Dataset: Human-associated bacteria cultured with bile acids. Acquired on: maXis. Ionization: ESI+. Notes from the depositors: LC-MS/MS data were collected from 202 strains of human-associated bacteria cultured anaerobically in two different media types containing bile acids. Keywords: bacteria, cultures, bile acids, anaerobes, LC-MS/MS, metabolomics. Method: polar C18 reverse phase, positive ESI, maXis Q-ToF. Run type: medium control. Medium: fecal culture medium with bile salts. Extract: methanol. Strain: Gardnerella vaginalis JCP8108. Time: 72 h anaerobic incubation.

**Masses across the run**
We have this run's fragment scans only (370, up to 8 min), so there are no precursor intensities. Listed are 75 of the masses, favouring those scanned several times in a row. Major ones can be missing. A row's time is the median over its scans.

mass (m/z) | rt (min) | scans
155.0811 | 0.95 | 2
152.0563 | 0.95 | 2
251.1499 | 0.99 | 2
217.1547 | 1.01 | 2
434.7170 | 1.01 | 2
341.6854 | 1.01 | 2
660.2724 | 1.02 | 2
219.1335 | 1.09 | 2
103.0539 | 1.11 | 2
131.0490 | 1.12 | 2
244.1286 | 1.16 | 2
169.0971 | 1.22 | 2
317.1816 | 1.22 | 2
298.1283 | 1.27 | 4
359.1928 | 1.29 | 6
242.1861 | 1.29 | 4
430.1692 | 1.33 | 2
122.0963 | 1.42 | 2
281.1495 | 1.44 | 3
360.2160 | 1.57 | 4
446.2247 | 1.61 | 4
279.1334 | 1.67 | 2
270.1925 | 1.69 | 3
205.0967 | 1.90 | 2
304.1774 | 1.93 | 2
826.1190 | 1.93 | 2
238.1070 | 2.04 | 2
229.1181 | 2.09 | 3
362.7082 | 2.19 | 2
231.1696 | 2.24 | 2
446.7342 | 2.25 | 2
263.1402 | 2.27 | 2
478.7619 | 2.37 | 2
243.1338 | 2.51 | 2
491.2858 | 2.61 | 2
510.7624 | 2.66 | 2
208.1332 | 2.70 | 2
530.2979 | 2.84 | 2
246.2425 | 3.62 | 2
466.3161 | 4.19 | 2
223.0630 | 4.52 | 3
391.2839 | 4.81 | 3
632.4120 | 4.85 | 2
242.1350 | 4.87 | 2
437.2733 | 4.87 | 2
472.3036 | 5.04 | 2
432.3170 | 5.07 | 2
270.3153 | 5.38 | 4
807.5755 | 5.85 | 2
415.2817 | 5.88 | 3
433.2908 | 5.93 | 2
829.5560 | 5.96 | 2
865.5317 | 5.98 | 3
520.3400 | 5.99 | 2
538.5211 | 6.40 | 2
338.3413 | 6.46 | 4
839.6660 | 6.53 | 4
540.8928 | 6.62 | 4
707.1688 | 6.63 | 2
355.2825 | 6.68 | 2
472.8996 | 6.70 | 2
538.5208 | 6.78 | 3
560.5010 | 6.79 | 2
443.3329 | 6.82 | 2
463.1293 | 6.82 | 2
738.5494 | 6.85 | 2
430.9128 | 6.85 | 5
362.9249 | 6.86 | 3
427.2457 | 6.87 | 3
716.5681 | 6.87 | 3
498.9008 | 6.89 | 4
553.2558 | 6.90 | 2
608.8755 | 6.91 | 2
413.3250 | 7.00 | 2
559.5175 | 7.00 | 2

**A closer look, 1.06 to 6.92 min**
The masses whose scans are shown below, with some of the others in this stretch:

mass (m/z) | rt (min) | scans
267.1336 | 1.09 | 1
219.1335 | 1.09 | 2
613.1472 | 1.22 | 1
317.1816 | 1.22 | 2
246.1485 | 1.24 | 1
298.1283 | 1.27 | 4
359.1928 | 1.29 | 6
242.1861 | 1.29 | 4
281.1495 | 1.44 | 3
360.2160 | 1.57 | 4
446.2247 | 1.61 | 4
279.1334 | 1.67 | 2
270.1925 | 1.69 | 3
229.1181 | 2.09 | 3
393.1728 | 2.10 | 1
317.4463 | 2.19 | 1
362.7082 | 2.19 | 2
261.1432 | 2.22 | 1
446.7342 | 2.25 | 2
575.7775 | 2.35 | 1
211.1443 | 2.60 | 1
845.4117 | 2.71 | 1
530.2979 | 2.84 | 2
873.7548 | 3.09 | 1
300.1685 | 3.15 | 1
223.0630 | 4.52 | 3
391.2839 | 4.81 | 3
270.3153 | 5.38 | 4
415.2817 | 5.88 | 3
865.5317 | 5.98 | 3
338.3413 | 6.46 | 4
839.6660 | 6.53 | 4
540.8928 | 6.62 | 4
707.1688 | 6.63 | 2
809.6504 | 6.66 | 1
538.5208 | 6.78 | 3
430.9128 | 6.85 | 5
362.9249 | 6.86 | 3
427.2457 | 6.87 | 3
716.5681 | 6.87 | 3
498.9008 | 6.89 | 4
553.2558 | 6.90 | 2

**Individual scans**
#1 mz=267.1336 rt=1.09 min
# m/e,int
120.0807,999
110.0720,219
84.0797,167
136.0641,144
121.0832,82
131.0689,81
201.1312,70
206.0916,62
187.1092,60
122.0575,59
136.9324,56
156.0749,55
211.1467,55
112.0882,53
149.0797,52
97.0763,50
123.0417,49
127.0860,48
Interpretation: Ion formula probably C13H19N2O4+. Likely class: Carboxylic acids and derivatives.
Fragment ions:
97.0763 C5H9N2+
120.0807 C8H10N+
127.0860 C6H11N2O+
136.0641 C7H8N2O+•

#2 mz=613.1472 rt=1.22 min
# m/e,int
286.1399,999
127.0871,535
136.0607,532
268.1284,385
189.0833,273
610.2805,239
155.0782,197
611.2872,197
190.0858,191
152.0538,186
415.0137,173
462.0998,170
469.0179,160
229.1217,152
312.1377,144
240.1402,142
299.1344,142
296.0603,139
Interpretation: Fragments with one fitting formula: 127.0871 C6H11N2O+. No formula scored well. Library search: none.

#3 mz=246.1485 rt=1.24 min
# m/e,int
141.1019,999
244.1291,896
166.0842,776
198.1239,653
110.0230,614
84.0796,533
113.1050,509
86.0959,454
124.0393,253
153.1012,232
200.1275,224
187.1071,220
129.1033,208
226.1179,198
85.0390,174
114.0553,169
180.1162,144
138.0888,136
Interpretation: Ion formula probably C15H20NO2+. A better scan would help confirm this. Some main peaks are unassigned, so the spectrum may be mixed.

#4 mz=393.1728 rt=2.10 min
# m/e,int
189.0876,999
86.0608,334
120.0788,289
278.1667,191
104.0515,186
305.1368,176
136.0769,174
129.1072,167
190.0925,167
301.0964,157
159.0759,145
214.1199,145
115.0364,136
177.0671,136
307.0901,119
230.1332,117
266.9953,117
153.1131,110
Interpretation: Fragments with one fitting formula: 159.0759 C6H11N2O3+, 153.1131 C7H13N4+, 86.0608 C4H8NO+. No formula scored well. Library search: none.

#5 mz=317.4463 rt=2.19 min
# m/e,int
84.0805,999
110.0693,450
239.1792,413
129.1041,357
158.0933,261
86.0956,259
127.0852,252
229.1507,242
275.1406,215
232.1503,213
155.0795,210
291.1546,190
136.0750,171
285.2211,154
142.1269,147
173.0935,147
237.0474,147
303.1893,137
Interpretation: Fragments with one fitting formula: 86.0956 C5H12N+, 84.0805 C5H10N+. Often a marker: 86.0956 (leucine or isoleucine immonium), 84.0805 (lysine or pipecolate immonium); isomers are possible. No formula scored well. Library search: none.

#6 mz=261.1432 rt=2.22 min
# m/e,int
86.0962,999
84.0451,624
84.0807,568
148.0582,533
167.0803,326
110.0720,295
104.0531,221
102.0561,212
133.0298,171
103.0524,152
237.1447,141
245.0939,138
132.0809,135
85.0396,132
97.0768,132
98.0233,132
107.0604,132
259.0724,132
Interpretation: Ion formula C11H21N2O5+; adduct and structure open. A better scan would help confirm this.
Fragment ions:
84.0451 C4H6NO+
84.0807 C5H10N+
85.0396 C3H5N2O+
86.0962 C5H12N+
97.0768 C5H9N2+
98.0233 C4H4NO2+
107.0604 C6H7N2+
132.0809 C9H10N+
Structure candidates for C11H20N2O5 [M+H]+, most likely first:
gamma-Glu-Ile, CCC(C)C(NC(=O)CCC(N)C(=O)O)C(=O)O, p=0.12
Glu-Leu, CC(C)CC(NC(=O)C(N)CCC(=O)O)C(=O)O, p=0.05
Leu-Glu, CC(C)CC(N)C(=O)NC(CCC(=O)O)C(=O)O, p=0.05
something else, p=0.78

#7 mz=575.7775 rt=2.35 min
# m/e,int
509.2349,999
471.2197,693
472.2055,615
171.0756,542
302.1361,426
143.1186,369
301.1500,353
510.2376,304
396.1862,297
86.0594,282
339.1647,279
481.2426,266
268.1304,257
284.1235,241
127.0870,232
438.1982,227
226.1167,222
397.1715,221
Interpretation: Fragments with one fitting formula: 171.0756 C7H11N2O3+, 143.1186 C7H15N2O+, 127.0870 C6H11N2O+, 86.0594 C4H8NO+. No formula scored well. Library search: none.

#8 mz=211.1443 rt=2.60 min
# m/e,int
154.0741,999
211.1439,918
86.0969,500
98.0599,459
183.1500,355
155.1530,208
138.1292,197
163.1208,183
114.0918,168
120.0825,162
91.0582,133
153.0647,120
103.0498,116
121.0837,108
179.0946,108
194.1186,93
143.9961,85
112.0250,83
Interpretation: [M+H]+ of C11H18N2O2; a weak lead is Cyclo(proline-leucine), CC(C)CC1NC(=O)C2CCCN2C1=O or something close to it.
Fragment ions:
86.0969 C5H12N+
98.0599 C5H8NO+
103.0498 C3H7N2O2+
114.0918 C6H12NO+ (loss of C5H7NO)
154.0741 C7H10N2O2+•
179.0946 C10H13NO2+•
183.1500 C10H19N2O+ (loss of CO)
194.1186 C11H16NO2+ (loss of NH3)
211.1439 C11H19N2O2+ (precursor)

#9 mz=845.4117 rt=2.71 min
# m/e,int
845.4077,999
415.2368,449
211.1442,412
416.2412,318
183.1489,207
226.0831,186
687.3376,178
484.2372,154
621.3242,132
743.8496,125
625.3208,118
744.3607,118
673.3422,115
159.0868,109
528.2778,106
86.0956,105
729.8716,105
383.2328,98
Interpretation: Fragments with one fitting formula: 86.0956 C5H12N+. Often a marker: 86.0956 (leucine or isoleucine immonium); isomers are possible. No formula scored well. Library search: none.

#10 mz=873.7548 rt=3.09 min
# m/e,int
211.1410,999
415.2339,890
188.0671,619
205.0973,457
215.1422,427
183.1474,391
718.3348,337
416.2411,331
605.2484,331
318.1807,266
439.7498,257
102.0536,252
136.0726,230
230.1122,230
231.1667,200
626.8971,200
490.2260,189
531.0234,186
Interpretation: No formula scored well. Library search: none.

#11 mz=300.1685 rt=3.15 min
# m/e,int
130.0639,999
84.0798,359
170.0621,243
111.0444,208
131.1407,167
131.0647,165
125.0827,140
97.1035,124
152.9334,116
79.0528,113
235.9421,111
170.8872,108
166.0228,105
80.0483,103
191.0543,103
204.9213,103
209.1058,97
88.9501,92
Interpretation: Fragments with one fitting formula: 111.0444 C6H7O2+, 84.0798 C5H10N+. Often a marker: 84.0798 (lysine or pipecolate immonium); isomers are possible. No formula scored well. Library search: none.

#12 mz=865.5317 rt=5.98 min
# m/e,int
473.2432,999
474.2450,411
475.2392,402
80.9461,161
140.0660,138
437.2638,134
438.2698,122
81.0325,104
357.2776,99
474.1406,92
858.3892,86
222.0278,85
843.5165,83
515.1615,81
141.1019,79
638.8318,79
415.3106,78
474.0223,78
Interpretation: No formula scored well. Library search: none.

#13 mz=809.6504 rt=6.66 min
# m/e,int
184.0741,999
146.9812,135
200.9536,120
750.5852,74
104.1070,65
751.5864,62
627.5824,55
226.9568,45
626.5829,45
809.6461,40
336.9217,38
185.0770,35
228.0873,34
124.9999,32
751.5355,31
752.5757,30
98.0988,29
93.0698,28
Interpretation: Ion C47H90N2O6P+, likely [M+H]+ of C47H89N2O6P; structure open.
Fragment ions:
104.1070 C5H14NO+
184.0741 C5H15NO4P+
809.6461 C47H90N2O6P+ (precursor)

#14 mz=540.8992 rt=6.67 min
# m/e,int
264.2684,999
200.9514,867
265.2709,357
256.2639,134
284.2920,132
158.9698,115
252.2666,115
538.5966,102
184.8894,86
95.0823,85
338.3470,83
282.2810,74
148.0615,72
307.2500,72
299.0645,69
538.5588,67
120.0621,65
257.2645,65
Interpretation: Likely inorganic or metal-containing ion. A better scan would help confirm this.

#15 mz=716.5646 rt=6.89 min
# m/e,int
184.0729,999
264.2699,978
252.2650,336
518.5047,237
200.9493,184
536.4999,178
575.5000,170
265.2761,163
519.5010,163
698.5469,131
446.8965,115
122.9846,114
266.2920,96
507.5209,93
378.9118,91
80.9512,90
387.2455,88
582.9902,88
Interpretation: Mass differences fit C6H12O6 to 536.4999. No formula scored well. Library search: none.

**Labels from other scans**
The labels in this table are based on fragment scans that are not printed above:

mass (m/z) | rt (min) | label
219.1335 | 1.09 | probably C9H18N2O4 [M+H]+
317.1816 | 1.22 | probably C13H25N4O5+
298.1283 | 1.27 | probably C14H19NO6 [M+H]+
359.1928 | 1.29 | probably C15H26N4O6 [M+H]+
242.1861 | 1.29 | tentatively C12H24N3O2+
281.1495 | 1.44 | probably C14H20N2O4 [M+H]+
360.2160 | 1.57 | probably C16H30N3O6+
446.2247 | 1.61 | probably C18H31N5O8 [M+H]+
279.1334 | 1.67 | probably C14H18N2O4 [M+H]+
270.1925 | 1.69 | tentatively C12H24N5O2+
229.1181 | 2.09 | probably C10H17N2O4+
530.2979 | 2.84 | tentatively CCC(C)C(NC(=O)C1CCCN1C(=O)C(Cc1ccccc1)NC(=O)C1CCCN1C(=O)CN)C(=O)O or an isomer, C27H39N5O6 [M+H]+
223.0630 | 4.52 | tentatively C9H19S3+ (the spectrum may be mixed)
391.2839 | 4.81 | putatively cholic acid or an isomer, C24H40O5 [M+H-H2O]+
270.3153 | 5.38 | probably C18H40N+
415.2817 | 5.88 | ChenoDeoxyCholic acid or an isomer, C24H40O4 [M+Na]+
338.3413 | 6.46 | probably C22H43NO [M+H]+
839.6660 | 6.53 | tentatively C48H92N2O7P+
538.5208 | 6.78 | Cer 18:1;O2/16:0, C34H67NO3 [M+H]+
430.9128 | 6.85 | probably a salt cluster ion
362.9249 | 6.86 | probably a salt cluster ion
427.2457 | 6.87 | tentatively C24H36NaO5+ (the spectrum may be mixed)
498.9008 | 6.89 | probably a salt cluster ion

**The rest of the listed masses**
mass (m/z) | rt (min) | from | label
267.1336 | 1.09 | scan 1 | tentatively C13H19N2O4+
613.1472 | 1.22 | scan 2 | unknown
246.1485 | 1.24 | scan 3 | tentatively C15H20NO2+ (the spectrum may be mixed)
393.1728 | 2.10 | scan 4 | unknown
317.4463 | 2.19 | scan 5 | unknown
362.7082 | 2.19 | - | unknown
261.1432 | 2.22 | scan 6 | probably C11H21N2O5+
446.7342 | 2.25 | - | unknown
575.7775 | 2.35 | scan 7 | unknown
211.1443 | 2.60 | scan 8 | tentatively Cyclo(proline-leucine) or an isomer, C11H18N2O2 [M+H]+
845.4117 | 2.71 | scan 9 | unknown
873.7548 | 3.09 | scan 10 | unknown
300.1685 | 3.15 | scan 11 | unknown
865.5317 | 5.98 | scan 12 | unknown
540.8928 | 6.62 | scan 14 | probably an inorganic or metal-containing ion
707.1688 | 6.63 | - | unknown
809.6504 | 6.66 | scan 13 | probably C47H89N2O6P [M+H]+
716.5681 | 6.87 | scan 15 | unknown
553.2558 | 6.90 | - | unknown